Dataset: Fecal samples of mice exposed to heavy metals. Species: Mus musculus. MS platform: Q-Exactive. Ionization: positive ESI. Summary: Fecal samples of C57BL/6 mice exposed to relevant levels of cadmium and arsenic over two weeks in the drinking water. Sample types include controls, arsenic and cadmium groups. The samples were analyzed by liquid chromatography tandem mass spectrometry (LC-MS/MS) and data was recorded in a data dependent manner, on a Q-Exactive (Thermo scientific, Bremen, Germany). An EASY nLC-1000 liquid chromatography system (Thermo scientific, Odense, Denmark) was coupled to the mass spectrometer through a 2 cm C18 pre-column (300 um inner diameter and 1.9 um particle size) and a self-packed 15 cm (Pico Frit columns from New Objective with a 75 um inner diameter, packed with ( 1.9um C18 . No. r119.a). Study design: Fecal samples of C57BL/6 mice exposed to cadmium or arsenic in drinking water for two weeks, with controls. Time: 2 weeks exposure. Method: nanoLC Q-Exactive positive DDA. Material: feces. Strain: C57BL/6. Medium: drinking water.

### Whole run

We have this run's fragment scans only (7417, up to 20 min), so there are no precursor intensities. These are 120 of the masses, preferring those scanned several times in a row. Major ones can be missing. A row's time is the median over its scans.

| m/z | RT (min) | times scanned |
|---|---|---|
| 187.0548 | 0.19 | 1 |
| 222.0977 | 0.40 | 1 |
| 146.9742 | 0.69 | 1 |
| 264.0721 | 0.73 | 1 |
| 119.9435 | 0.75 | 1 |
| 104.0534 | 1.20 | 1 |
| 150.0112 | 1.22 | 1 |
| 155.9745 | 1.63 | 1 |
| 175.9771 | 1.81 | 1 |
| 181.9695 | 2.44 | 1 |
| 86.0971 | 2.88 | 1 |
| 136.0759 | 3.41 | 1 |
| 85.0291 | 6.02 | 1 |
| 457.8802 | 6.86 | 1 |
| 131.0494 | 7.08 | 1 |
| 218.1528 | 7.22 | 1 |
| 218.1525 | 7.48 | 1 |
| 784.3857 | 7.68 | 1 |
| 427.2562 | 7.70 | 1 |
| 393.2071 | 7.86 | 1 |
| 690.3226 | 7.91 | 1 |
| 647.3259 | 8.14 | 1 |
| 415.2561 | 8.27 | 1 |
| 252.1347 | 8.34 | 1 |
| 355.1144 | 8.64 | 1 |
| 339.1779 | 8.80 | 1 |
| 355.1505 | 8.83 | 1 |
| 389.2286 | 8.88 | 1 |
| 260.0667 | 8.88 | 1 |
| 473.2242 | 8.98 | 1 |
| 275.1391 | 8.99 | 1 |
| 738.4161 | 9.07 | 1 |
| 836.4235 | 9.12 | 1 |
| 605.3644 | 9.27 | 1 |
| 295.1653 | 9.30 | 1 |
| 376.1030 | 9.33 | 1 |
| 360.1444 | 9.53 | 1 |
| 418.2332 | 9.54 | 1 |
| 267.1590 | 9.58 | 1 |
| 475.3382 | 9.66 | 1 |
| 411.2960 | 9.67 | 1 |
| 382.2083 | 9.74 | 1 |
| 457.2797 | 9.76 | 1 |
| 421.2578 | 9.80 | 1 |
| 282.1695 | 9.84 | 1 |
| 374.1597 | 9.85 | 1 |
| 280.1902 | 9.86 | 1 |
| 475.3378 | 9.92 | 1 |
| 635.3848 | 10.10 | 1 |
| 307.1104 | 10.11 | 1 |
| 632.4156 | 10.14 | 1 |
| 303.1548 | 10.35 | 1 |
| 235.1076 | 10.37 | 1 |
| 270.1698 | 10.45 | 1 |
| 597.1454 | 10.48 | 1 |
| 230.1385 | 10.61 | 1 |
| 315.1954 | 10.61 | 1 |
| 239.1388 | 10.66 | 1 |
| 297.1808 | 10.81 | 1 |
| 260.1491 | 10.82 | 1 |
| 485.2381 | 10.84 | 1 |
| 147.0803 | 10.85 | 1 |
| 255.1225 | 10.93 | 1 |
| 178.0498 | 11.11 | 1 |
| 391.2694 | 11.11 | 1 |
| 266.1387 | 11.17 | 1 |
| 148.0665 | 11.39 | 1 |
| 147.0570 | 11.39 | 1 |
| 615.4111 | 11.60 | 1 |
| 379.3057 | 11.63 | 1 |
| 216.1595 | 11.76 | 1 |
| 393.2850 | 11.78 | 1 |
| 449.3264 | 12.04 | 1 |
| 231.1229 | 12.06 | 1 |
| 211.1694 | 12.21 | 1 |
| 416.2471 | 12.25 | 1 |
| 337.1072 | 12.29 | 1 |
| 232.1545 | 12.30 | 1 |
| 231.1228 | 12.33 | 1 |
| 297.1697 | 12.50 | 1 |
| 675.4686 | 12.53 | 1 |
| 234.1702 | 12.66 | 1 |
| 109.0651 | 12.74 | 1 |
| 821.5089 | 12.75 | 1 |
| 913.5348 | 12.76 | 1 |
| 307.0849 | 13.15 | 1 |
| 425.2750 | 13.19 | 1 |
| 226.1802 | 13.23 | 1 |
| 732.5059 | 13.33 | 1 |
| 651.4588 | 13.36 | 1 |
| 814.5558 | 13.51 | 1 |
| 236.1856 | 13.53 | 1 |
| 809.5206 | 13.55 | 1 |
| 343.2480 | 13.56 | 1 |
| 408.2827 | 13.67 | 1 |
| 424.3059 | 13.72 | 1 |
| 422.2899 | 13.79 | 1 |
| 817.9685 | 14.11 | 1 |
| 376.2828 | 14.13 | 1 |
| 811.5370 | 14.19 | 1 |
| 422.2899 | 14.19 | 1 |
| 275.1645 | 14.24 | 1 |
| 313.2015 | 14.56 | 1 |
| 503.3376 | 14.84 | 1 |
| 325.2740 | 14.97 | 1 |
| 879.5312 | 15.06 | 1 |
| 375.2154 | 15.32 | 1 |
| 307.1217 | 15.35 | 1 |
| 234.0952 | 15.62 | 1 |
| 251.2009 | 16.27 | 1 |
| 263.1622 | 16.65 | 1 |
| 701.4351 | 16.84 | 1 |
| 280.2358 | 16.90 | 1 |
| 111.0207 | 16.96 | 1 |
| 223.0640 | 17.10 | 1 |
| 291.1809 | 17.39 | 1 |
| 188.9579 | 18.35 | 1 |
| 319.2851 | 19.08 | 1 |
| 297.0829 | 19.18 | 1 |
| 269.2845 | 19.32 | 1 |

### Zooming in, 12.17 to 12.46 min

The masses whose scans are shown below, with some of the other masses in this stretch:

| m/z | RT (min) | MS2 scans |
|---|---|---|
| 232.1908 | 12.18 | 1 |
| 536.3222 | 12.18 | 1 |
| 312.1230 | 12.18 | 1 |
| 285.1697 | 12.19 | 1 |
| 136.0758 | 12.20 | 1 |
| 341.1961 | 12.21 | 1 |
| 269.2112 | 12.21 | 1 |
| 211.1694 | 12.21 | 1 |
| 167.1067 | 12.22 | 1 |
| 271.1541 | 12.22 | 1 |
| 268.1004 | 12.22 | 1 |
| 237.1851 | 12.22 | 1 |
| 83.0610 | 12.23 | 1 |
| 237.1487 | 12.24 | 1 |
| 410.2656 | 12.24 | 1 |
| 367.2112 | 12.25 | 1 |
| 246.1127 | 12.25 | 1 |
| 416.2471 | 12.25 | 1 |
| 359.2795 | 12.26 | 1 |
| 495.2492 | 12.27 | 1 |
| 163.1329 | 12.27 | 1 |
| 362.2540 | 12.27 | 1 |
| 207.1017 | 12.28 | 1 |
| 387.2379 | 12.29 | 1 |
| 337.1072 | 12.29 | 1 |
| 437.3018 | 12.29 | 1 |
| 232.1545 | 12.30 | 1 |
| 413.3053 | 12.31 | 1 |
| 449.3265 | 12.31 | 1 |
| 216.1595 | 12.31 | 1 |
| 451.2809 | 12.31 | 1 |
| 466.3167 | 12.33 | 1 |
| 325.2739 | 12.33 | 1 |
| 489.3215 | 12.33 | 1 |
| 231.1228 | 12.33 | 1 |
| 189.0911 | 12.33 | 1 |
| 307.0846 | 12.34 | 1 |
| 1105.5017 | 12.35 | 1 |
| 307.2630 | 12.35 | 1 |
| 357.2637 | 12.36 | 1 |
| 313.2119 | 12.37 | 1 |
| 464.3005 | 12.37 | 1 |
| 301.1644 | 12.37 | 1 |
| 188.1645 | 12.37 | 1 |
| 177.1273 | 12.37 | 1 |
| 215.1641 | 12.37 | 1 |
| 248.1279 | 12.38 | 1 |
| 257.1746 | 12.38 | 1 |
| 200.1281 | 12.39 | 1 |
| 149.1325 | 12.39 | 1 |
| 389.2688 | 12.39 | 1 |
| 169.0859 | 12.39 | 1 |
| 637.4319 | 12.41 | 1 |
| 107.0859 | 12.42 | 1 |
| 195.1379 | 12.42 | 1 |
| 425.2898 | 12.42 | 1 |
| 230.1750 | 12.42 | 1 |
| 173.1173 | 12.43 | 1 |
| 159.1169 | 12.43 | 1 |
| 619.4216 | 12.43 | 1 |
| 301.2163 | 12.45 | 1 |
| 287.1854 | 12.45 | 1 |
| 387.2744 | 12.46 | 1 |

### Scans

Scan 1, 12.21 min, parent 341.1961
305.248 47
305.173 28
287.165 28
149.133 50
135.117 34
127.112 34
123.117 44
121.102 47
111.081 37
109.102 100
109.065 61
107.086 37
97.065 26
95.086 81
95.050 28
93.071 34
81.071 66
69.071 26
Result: Ion C18H29O6+, likely [M+H]+ of C18H28O6; structure open. (p = 0.74).
Annotated peaks:
m/z 287.165 C18H23O3+ (3 H2O lost)
m/z 149.133 C11H17+ (C7H12O6 lost)
m/z 135.117 C10H15+
m/z 127.112 C8H15O+
m/z 123.117 C9H15+
m/z 121.102 C9H13+
m/z 111.081 C7H11O+
m/z 109.102 C8H13+
m/z 109.065 C7H9O+
m/z 107.086 C8H11+
m/z 97.065 C6H9O+
m/z 95.086 C7H11+
m/z 95.050 C6H7O+
m/z 93.071 C7H9+
m/z 81.071 C6H9+
m/z 69.071 C5H9+

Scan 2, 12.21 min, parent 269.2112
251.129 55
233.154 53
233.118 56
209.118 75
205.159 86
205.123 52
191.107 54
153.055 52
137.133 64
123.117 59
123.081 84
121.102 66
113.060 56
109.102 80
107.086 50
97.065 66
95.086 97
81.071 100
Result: The ion is C16H29O3+. (p = 0.96).
Annotated peaks:
m/z 205.159 C14H21O+
m/z 137.133 C10H17+ (C6H12O3 lost)
m/z 123.117 C9H15+ (C7H14O3 lost)
m/z 123.081 C8H11O+ (C8H18O2 lost)
m/z 121.102 C9H13+ (C7H16O3 lost)
m/z 113.060 C6H9O2+ (C10H20O lost)
m/z 109.102 C8H13+ (C8H16O3 lost)
m/z 107.086 C8H11+ (C8H18O3 lost)
m/z 97.065 C6H9O+ (C10H20O2 lost)
m/z 95.086 C7H11+ (C9H18O3 lost)
m/z 81.071 C6H9+ (C10H20O3 lost)

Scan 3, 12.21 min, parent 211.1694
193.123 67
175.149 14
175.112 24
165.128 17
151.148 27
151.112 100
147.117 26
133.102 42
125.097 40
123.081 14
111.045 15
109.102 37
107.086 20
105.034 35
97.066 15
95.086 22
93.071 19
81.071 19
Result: Ion C13H23O2+, likely [M+H]+ of C13H22O2; structure open. (p = 0.86).
Annotated peaks:
m/z 175.149 C13H19+ (2 H2O lost)
m/z 165.128 C11H17O+ (C2H6O lost)
m/z 151.148 C11H19+ (C2H4O2 lost)
m/z 151.112 C10H15O+ (C3H8O lost)
m/z 147.117 C11H15+
m/z 133.102 C10H13+
m/z 125.097 C8H13O+ (C5H10O lost)
m/z 123.081 C8H11O+ (C5H12O lost)
m/z 111.045 C6H7O2+ (C7H16 lost)
m/z 109.102 C8H13+ (C5H10O2 lost)
m/z 107.086 C8H11+ (C5H12O2 lost)
m/z 97.066 C6H9O+ (C7H14O lost)
m/z 95.086 C7H11+ (C6H12O2 lost)
m/z 93.071 C7H9+ (C6H14O2 lost)
m/z 81.071 C6H9+ (C7H14O2 lost)

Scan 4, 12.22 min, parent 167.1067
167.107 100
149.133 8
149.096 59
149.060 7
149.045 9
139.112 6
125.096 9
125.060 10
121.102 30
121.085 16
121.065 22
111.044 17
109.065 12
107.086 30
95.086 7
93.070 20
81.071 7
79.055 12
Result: Ion C10H15O2+, likely [M+H]+ of C10H14O2; structure open. (p = 0.79).
Annotated peaks:
m/z 167.107 C10H15O2+ (precursor)
m/z 149.096 C10H13O+ (H2O lost)
m/z 139.112 C9H15O+ (CO lost)
m/z 125.096 C8H13O+ (C2H2O lost)
m/z 125.060 C7H9O2+ (C3H6 lost)
m/z 121.102 C9H13+ (CH2O2 lost)
m/z 121.065 C8H9O+ (C2H6O lost)
m/z 111.044 C6H7O2+ (C4H8 lost)
m/z 109.065 C7H9O+ (C3H6O lost)
m/z 107.086 C8H11+ (C2H4O2 lost)
m/z 95.086 C7H11+ (C3H4O2 lost)
m/z 93.070 C7H9+ (C3H6O2 lost)
m/z 81.071 C6H9+ (C4H6O2 lost)
m/z 79.055 C6H7+ (C4H8O2 lost)

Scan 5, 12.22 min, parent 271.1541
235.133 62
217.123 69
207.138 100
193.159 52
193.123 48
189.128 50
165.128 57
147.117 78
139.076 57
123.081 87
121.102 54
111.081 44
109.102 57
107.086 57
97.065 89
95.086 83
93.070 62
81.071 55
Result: Ion C14H23O5+, likely [M+H]+ of C14H22O5; structure open. (p = 0.87).
Annotated peaks:
m/z 235.133 C14H19O3+ (2 H2O lost)
m/z 217.123 C14H17O2+ (3 H2O lost)
m/z 207.138 C13H19O2+ (CH2O2 + H2O lost)
m/z 193.159 C13H21O+ (CH2O4 lost)
m/z 193.123 C12H17O2+ (C2H6O3 lost)
m/z 189.128 C13H17O+
m/z 165.128 C11H17O+ (C3H6O4 lost)
m/z 147.117 C11H15+ (C3H8O5 lost)
m/z 139.076 C8H11O2+ (C6H12O3 lost)
m/z 123.081 C8H11O+ (C6H12O4 lost)
m/z 121.102 C9H13+ (C5H10O5 lost)
m/z 111.081 C7H11O+ (C7H12O4 lost)
m/z 109.102 C8H13+ (C6H10O5 lost)
m/z 107.086 C8H11+ (C6H12O5 lost)
m/z 97.065 C6H9O+ (C8H14O4 lost)
m/z 95.086 C7H11+ (C7H12O5 lost)
m/z 93.070 C7H9+ (C7H14O5 lost)
m/z 81.071 C6H9+ (C8H14O5 lost)

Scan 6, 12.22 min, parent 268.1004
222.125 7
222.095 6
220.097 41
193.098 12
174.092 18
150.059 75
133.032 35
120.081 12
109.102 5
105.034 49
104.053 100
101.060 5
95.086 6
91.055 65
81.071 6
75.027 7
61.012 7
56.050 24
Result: C13H17NO3S, [M+H]+: CSCCC(NC(=O)Cc1ccccc1)C(=O)O or an isomer (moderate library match).
Annotated peaks:
m/z 222.095 C12H16NOS+ (CH2O2 lost)
m/z 220.097 C12H14NO3+ (CH4S lost)
m/z 174.092 C11H12NO+ (C2H6O2S lost)
m/z 150.059 C5H12NO2S+ (C8H6O lost)
m/z 133.032 C5H9O2S+ (C8H9NO lost)
m/z 104.053 C4H10NS+ (C9H8O3 lost)
m/z 91.055 C7H7+ (C6H11NO3S lost)
m/z 61.012 C2H5S+
m/z 56.050 C3H6N+

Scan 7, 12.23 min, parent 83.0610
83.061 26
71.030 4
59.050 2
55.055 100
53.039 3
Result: Ion C4H7N2+, likely [M+H]+ of C4H6N2; structure open.

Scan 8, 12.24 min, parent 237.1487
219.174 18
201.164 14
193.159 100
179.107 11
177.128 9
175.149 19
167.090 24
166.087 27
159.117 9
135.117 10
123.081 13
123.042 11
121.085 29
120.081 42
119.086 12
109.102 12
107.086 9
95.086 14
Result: Neutral losses: CO2 to 193.159. Small ions: 159.117 C12H15+, 135.117 C10H15+, 119.086 C9H11+, 109.102 C8H13+, 107.086 C8H11+, 95.086 C7H11+.

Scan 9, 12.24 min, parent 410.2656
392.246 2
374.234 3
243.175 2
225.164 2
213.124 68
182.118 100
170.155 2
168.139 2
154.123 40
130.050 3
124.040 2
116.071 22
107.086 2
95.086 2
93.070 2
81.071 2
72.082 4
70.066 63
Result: Ion C21H36N3O5+, likely [M+H]+ of C21H35N3O5; structure open. (p = 0.94). Class: Polypeptides.
Annotated peaks:
m/z 213.124 C10H17N2O3+ (C11H19NO2 lost)
m/z 182.118 C10H16NO2+
m/z 154.123 C9H16NO+
m/z 116.071 C5H10NO2+
m/z 70.066 C4H8N+

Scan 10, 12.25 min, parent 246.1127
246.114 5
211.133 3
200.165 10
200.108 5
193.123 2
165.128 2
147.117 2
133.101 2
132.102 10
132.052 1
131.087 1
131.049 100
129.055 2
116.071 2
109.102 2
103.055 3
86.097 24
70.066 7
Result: The ion is C14H16NO3+. (p = 0.98).
Annotated peaks:
m/z 246.114 C14H16NO3+ (precursor)
m/z 200.108 C13H14NO+ (CH2O2 lost)
m/z 131.049 C9H7O+ (C5H9NO2 lost)
m/z 70.066 C4H8N+ (C10H8O3 lost)

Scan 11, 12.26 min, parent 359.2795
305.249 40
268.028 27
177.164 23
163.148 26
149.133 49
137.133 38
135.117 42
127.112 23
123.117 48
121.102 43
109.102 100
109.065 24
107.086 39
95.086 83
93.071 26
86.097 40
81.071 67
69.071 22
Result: Neutral losses: 3 H2O to 305.249. Small ions: 149.133 C11H17+, 137.133 C10H17+, 135.117 C10H15+, 123.117 C9H15+, 121.102 C9H13+, 109.102 C8H13+, 107.086 C8H11+, 95.086 C7H11+, 93.071 C7H9+, 86.097 C5H12N+, 81.071 C6H9+, 69.071 C5H9+.

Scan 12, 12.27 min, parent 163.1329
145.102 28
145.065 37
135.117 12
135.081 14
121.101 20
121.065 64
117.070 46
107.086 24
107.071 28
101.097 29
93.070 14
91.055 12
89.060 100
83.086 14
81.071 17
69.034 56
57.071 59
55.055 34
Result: Ion C8H19O3+, likely [M+H]+ of C8H18O3; structure open. (p = 0.90).
Possible structures for C8H18O3 [M+H]+ (probability):
CC(O)CCOCCC(C)O (0.11)
CCOC(OCCO)C(C)C (in silico) (0.03)
something else (0.86)
Annotated peaks:
m/z 107.071 C4H11O3+ (C4H8 lost)
m/z 101.097 C6H13O+ (C2H6O2 lost)
m/z 93.070 C7H9+
m/z 89.060 C4H9O2+ (C4H10O lost)
m/z 83.086 C6H11+
m/z 81.071 C6H9+
m/z 69.034 C4H5O+
m/z 57.071 C4H9+ (C4H10O3 lost)
m/z 55.055 C4H7+

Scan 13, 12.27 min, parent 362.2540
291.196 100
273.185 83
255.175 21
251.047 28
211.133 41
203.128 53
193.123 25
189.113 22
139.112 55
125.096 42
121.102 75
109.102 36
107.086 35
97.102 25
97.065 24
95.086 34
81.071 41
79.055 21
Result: Ion C18H36NO6+, likely [M+NH4]+ of C18H32O6; structure open. (p = 0.97).
Possible structures for C18H32O6 [M+NH4]+ (probability):
delta14-10-PhytoF, CCC(O)C=CC1OC(C(O)CCCCCCCC(=O)O)CC1O (0.12)
delta14-9-PhytoF, CCC(O)C=CC(O)C1CC(O)C(CCCCCCCC(=O)O)O1 (0.07)
FA 18:2+4O, CCC(O)C1CC(O)C(C=CC(O)CCCCCCCC(=O)O)O1 (0.04)
9-hydroxy-10-oxooctadecanedioic acid, O=C(O)CCCCCCCC(=O)C(O)CCCCCCCC(=O)O (0.03)
something else (0.74)
Annotated peaks:
m/z 291.196 C18H27O3+
m/z 273.185 C18H25O2+
m/z 203.128 C10H19O4+ (C8H17NO2 lost)
m/z 193.123 C12H17O2+
m/z 189.113 C9H17O4+ (C9H19NO2 lost)
m/z 139.112 C9H15O+
m/z 125.096 C8H13O+
m/z 121.102 C9H13+
m/z 109.102 C8H13+
m/z 107.086 C8H11+
m/z 97.102 C7H13+
m/z 97.065 C6H9O+
m/z 95.086 C7H11+
m/z 81.071 C6H9+
m/z 79.055 C6H7+

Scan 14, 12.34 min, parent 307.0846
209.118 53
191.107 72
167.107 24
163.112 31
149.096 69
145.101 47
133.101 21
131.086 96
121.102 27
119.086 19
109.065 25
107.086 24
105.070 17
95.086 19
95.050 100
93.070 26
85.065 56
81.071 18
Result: Tentative composition C12H19O7S+. (p = 0.55).
Possible structures for C12H18O7S [M+H]+ (probability):
Sulfo jasmonate, O=C(O)CC1CCC(=O)C1CC=CCCOS(=O)(=O)O (0.24)
CC(C=CCC1C(=O)CCC1CC(=O)O)OS(=O)(=O)O (0.06)
something else (0.70)
Annotated peaks:
m/z 209.118 C12H17O3+ (H2O4S lost)
m/z 167.107 C10H15O2+ (C2H4O5S lost)
m/z 163.112 C11H15O+ (CH4O6S lost)
m/z 149.096 C10H13O+ (C2H6O6S lost)
m/z 145.101 C11H13+
m/z 133.101 C10H13+ (C2H6O7S lost)
m/z 131.086 C10H11+
m/z 121.102 C9H13+ (C3H6O7S lost)
m/z 119.086 C9H11+ (C3H8O7S lost)
m/z 109.065 C7H9O+ (C5H10O6S lost)
m/z 107.086 C8H11+ (C4H8O7S lost)
m/z 105.070 C8H9+
m/z 95.086 C7H11+
m/z 95.050 C6H7O+
m/z 93.070 C7H9+
m/z 85.065 C5H9O+
m/z 81.071 C6H9+

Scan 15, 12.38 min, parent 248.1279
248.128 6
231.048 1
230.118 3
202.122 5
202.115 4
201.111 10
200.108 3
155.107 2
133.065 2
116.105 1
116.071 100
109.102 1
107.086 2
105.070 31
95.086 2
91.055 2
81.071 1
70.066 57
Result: Level 2: C14H17NO3 | [M+H]+ | O=C(O)C1CCCN1C(=O)CCc1ccccc1.
Annotated peaks:
m/z 248.128 C14H18NO3+ (precursor)
m/z 202.122 C13H16NO+ (CH2O2 lost)
m/z 133.065 C9H9O+ (*C(=O)CCc1ccccc1)
m/z 116.071 C5H10NO2+ (*N1CCCC1C(=O)O)
m/z 105.070 C8H9+ (*CCc1ccccc1)
m/z 91.055 C7H7+ benzyl/tropylium
m/z 70.066 C4H8N+ pyrrolinium (proline/pyrrolidine immonium)

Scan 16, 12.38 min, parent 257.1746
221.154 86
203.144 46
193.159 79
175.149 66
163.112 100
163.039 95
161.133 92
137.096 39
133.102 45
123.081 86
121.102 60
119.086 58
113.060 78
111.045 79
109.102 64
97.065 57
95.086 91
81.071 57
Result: The ion is C14H25O4+. (p = 1.00).
Annotated peaks:
m/z 221.154 C14H21O2+ (2 H2O lost)
m/z 203.144 C14H19O+ (3 H2O lost)
m/z 193.159 C13H21O+ (CH2O2 + H2O lost)
m/z 175.149 C13H19+
m/z 163.112 C11H15O+
m/z 161.133 C12H17+
m/z 137.096 C9H13O+ (C5H12O3 lost)
m/z 133.102 C10H13+
m/z 123.081 C8H11O+ (C6H14O3 lost)
m/z 121.102 C9H13+ (C5H12O4 lost)
m/z 119.086 C9H11+
m/z 113.060 C6H9O2+ (C8H16O2 lost)
m/z 111.045 C6H7O2+ (C8H18O2 lost)
m/z 109.102 C8H13+ (C6H12O4 lost)
m/z 97.065 C6H9O+ (C8H16O3 lost)
m/z 95.086 C7H11+ (C7H14O4 lost)
m/z 81.071 C6H9+ (C8H16O4 lost)

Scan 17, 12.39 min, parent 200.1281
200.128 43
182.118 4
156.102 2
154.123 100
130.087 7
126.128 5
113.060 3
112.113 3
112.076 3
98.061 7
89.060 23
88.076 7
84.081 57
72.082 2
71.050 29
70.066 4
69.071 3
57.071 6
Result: The ion is C10H18NO3+. (p = 1.00).
Annotated peaks:
m/z 200.128 C10H18NO3+ (precursor)
m/z 182.118 C10H16NO2+ (H2O lost)
m/z 154.123 C9H16NO+ (CH2O2 lost)
m/z 130.087 C6H12NO2+ (C4H6O lost)
m/z 126.128 C8H16N+ (C2H2O3 lost)
m/z 98.061 C5H8NO+ (C5H10O2 lost)
m/z 89.060 C4H9O2+ (C6H9NO lost)
m/z 88.076 C4H10NO+ (C6H8O2 lost)
m/z 84.081 C5H10N+ (C5H8O3 lost)
m/z 71.050 C4H7O+ (C6H11NO2 lost)
m/z 57.071 C4H9+ (C6H9NO3 lost)

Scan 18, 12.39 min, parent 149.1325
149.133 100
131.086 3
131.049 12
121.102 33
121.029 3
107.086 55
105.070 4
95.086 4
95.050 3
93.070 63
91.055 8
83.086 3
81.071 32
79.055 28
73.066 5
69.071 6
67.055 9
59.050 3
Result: The ion is C11H17+. (p = 1.00).
Annotated peaks:
m/z 149.133 C11H17+ (precursor)
m/z 121.102 C9H13+ (C2H4 lost)
m/z 107.086 C8H11+ (C3H6 lost)
m/z 105.070 C8H9+ (C3H8 lost)
m/z 95.086 C7H11+ (C4H6 lost)
m/z 93.070 C7H9+ (C4H8 lost)
m/z 91.055 C7H7+ (C4H10 lost)
m/z 83.086 C6H11+ (C5H6 lost)
m/z 81.071 C6H9+ (C5H8 lost)
m/z 79.055 C6H7+ (C5H10 lost)
m/z 69.071 C5H9+ (C6H8 lost)
m/z 67.055 C5H7+ (C6H10 lost)

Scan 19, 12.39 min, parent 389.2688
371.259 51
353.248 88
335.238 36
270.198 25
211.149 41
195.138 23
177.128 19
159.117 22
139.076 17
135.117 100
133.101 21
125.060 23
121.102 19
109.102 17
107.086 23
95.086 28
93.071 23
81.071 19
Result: The ion is C24H37O4+. (p = 1.00).
Annotated peaks:
m/z 371.259 C24H35O3+ (H2O lost)
m/z 353.248 C24H33O2+ (2 H2O lost)
m/z 335.238 C24H31O+ (3 H2O lost)
m/z 270.198 C19H26O+•
m/z 211.149 C16H19+ (C8H18O4 lost)
m/z 195.138 C12H19O2+ (C12H18O2 lost)
m/z 177.128 C12H17O+
m/z 159.117 C12H15+
m/z 139.076 C8H11O2+
m/z 135.117 C10H15+
m/z 133.101 C10H13+
m/z 125.060 C7H9O2+
m/z 121.102 C9H13+
m/z 109.102 C8H13+
m/z 107.086 C8H11+
m/z 95.086 C7H11+
m/z 93.071 C7H9+
m/z 81.071 C6H9+

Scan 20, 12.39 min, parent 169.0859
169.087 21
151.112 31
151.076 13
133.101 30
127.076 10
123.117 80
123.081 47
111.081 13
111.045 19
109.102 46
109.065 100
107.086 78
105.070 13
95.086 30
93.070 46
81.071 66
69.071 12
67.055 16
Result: Ion C9H13O3+, likely [M+H]+ of C9H12O3; structure open. (p = 0.78).
Annotated peaks:
m/z 169.087 C9H13O3+ (precursor)
m/z 151.076 C9H11O2+ (H2O lost)
m/z 127.076 C7H11O2+ (C2H2O lost)
m/z 123.081 C8H11O+ (CH2O2 lost)
m/z 111.081 C7H11O+ (C2H2O2 lost)
m/z 111.045 C6H7O2+ (C3H6O lost)
m/z 109.065 C7H9O+ (C2H4O2 lost)
m/z 107.086 C8H11+ (CH2O3 lost)
m/z 105.070 C8H9+ (CH2O2 + H2O lost)
m/z 95.086 C7H11+ (C2H2O3 lost)
m/z 93.070 C7H9+ (C2H4O3 lost)
m/z 81.071 C6H9+ (C3H4O3 lost)
m/z 69.071 C5H9+ (C4H4O3 lost)
m/z 67.055 C5H7+ (C4H6O3 lost)

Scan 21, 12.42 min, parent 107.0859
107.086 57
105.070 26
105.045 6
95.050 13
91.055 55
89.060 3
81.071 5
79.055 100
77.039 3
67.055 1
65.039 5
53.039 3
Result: The ion is C8H11+. May be an in-source fragment. (p = 1.00).
Annotated peaks:
m/z 107.086 C8H11+ (precursor)
m/z 91.055 C7H7+ (CH4 lost)
m/z 81.071 C6H9+ (C2H2 lost)
m/z 79.055 C6H7+ (C2H4 lost)
m/z 65.039 C5H5+ (C3H6 lost)

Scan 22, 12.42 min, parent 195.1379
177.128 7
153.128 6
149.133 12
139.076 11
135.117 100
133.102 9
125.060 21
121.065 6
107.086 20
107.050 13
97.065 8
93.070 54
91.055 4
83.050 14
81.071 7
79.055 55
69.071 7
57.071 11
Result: The ion is C12H19O2+. (p = 1.00).
Annotated peaks:
m/z 177.128 C12H17O+ (H2O lost)
m/z 153.128 C10H17O+ (C2H2O lost)
m/z 149.133 C11H17+ (CH2O2 lost)
m/z 139.076 C8H11O2+ (C4H8 lost)
m/z 135.117 C10H15+ (C2H4O2 lost)
m/z 133.102 C10H13+ (C2H6O2 lost)
m/z 125.060 C7H9O2+ (C5H10 lost)
m/z 121.065 C8H9O+ (C4H10O lost)
m/z 107.086 C8H11+ (C4H8O2 lost)
m/z 107.050 C7H7O+ (C5H12O lost)
m/z 97.065 C6H9O+ (C6H10O lost)
m/z 93.070 C7H9+ (C5H10O2 lost)
m/z 91.055 C7H7+ (C5H12O2 lost)
m/z 83.050 C5H7O+ (C7H12O lost)
m/z 81.071 C6H9+ (C6H10O2 lost)
m/z 79.055 C6H7+ (C6H12O2 lost)
m/z 69.071 C5H9+ (C7H10O2 lost)
m/z 57.071 C4H9+ (C8H10O2 lost)

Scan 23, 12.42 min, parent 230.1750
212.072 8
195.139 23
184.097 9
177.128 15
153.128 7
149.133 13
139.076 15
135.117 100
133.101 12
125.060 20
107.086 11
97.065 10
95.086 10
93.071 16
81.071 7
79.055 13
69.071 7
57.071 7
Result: Ion C12H24NO3+, likely [M+NH4]+ of C12H20O3; structure open. (p = 0.98).
Possible structures for C12H20O3 [M+NH4]+ (probability):
Dihydrojasmonic Acid, CCCCCC1C(=O)CCC1CC(=O)O (0.33)
something else (0.67)
Annotated peaks:
m/z 195.139 C12H19O2+ (H2O + NH3 lost)
m/z 177.128 C12H17O+ (2 H2O + NH3 lost)
m/z 153.128 C10H17O+ (C2H7NO2 lost)
m/z 149.133 C11H17+
m/z 135.117 C10H15+
m/z 133.101 C10H13+
m/z 125.060 C7H9O2+
m/z 107.086 C8H11+
m/z 97.065 C6H9O+ (C6H15NO2 lost)
m/z 95.086 C7H11+ (C5H13NO3 lost)
m/z 93.071 C7H9+
m/z 81.071 C6H9+ (C6H15NO3 lost)
m/z 79.055 C6H7+
m/z 69.071 C5H9+ (C7H15NO3 lost)
m/z 57.071 C4H9+ (C8H15NO3 lost)

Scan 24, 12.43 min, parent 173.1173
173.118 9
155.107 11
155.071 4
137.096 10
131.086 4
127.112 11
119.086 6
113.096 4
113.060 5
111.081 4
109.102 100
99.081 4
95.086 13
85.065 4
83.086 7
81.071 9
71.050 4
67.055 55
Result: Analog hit: FA 9:2 | [M+H]+ | delta +18.0106 | +H2O. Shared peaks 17, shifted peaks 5. Ion formula C9H17O3+. Most simply water added: a hydrated form, or a less dehydrated ion of the same compound, position undetermined. The scaffold is a hypothesis.
Annotated peaks:
m/z 173.118 C9H17O3+ (precursor)
m/z 155.107 C9H15O2+ (H2O lost)
m/z 137.096 C9H13O+ (2 H2O lost)
m/z 127.112 C8H15O+ (CH2O2 lost)
m/z 119.086 C9H11+ (3 H2O lost)
m/z 113.096 C7H13O+ (C2H4O2 lost)
m/z 113.060 C6H9O2+ (C3H8O lost)
m/z 111.081 C7H11O+ (C2H6O2 lost)
m/z 109.102 C8H13+ (CH2O2 + H2O lost)
m/z 99.081 C6H11O+ (C3H6O2 lost)
m/z 95.086 C7H11+ (C2H6O3 lost)
m/z 85.065 C5H9O+ (C4H8O2 lost)
m/z 83.086 C6H11+ (C3H6O3 lost)
m/z 81.071 C6H9+ (C3H8O3 lost)
m/z 71.050 C4H7O+ (C5H10O2 lost)
m/z 67.055 C5H7+ (C4H10O3 lost)

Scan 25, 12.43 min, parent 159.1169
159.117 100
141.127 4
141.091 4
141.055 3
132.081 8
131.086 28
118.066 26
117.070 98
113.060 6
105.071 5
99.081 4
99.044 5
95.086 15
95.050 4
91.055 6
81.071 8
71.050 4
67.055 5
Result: The ion is C12H15+. (p = 0.97).
Annotated peaks:
m/z 159.117 C12H15+ (precursor)
m/z 131.086 C10H11+ (C2H4 lost)
m/z 117.070 C9H9+ (C3H6 lost)
m/z 105.071 C8H9+ (C4H6 lost)
m/z 95.086 C7H11+ (C5H4 lost)
m/z 91.055 C7H7+ (C5H8 lost)
m/z 81.071 C6H9+ (C6H6 lost)
m/z 67.055 C5H7+ (C7H8 lost)

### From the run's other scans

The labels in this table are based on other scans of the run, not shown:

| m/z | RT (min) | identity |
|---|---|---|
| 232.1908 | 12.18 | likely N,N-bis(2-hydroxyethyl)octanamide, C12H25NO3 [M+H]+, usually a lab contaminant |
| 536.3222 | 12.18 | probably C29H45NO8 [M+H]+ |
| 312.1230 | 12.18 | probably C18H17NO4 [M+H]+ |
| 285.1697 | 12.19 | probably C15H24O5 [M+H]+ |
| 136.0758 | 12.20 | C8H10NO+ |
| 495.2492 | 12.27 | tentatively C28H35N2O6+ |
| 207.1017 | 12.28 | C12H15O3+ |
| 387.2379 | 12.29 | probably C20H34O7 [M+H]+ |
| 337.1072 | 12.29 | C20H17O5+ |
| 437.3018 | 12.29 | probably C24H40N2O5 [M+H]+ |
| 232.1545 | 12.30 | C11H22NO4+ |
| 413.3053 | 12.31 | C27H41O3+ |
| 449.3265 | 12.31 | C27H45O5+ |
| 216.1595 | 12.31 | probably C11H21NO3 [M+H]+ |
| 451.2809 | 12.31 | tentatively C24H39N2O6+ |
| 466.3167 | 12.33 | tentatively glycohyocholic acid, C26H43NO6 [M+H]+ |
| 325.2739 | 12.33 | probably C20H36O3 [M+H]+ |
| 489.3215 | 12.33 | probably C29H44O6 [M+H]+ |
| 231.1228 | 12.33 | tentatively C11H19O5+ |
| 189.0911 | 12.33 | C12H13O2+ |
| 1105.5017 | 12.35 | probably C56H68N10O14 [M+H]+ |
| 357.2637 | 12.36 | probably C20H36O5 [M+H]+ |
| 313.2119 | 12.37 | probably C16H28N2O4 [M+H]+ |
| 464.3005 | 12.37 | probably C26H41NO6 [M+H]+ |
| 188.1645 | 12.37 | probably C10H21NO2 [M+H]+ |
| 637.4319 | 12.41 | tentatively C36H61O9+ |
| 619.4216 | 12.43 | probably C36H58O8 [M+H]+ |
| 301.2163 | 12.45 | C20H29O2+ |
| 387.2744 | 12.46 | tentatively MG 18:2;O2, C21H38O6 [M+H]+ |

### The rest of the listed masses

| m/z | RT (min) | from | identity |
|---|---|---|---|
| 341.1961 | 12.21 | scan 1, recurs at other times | probably C18H28O6 [M+H]+ (perhaps background, or a peak's tail) |
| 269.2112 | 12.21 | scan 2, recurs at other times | C16H29O3+ (perhaps background, or a peak's tail) |
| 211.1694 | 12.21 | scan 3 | probably C13H22O2 [M+H]+ |
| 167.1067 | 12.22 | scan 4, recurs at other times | probably C10H14O2 [M+H]+ (perhaps background, or a peak's tail) |
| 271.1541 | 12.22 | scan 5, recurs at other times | probably C14H22O5 [M+H]+ (perhaps background, or a peak's tail) |
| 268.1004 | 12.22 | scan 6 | tentatively CSCCC(NC(=O)Cc1ccccc1)C(=O)O or an isomer, C13H17NO3S [M+H]+ |
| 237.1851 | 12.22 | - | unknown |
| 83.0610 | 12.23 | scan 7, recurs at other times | probably C4H6N2 [M+H]+ (perhaps background, or a peak's tail) |
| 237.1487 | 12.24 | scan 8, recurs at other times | unknown (perhaps background, or a peak's tail) |
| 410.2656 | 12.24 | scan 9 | probably C21H35N3O5 [M+H]+ |
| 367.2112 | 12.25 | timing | probably [M+Na]+ of the molecule that gives 362.2540 (C18H32O6) |
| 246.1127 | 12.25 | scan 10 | C14H16NO3+ |
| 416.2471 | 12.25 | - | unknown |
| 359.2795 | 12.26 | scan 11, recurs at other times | unknown (perhaps background, or a peak's tail) |
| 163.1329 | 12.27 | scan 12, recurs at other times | probably C8H18O3 [M+H]+ (perhaps background, or a peak's tail) |
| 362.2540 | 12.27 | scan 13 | probably C18H32O6 [M+NH4]+ |
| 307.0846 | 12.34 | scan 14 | tentatively C12H19O7S+ |
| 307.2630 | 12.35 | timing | probably [M+H-H2O]+ of the molecule that gives 325.2739 (C20H36O3) |
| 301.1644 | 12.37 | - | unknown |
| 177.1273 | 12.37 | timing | probably [M+H-2H2O]+ of the molecule that gives 230.1750 (C12H20O3) |
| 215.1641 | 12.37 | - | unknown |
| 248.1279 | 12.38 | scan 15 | putatively O=C(O)C1CCCN1C(=O)CCc1ccccc1, C14H17NO3 [M+H]+ |
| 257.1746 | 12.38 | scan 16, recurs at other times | C14H25O4+ (perhaps background, or a peak's tail) |
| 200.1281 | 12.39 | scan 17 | C10H18NO3+ |
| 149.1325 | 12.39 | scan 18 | C11H17+ |
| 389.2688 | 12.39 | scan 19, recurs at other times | C24H37O4+ (perhaps background, or a peak's tail) |
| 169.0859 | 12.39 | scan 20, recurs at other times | probably C9H12O3 [M+H]+ (perhaps background, or a peak's tail) |
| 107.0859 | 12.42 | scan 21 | C8H11+ |
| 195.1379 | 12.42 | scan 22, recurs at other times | C12H19O2+ (perhaps background, or a peak's tail) |
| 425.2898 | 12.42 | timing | probably [2M+H]+ of the molecule that gives 230.1750 (C12H20O3) |
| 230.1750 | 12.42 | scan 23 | probably C12H20O3 [M+NH4]+ |
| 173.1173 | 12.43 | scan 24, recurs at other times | C9H17O3+ (perhaps background, or a peak's tail) |
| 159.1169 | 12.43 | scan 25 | C12H15+ |
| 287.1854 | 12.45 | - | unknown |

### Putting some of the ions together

- At 12.27 min, 2 masses probably come from one molecule, C18H32O6: 362.2540 [M+NH4]+ and 367.2112 [M+Na]+.
- At 12.33 min, 2 masses probably come from one molecule, C20H36O3: 325.2739 [M+H]+ and 307.2630 [M+H-H2O]+.
- At 12.42 min, 3 masses probably come from one molecule, C12H20O3: 230.1750 [M+NH4]+, 177.1273 [M+H-2H2O]+ and 425.2898 [2M+H]+.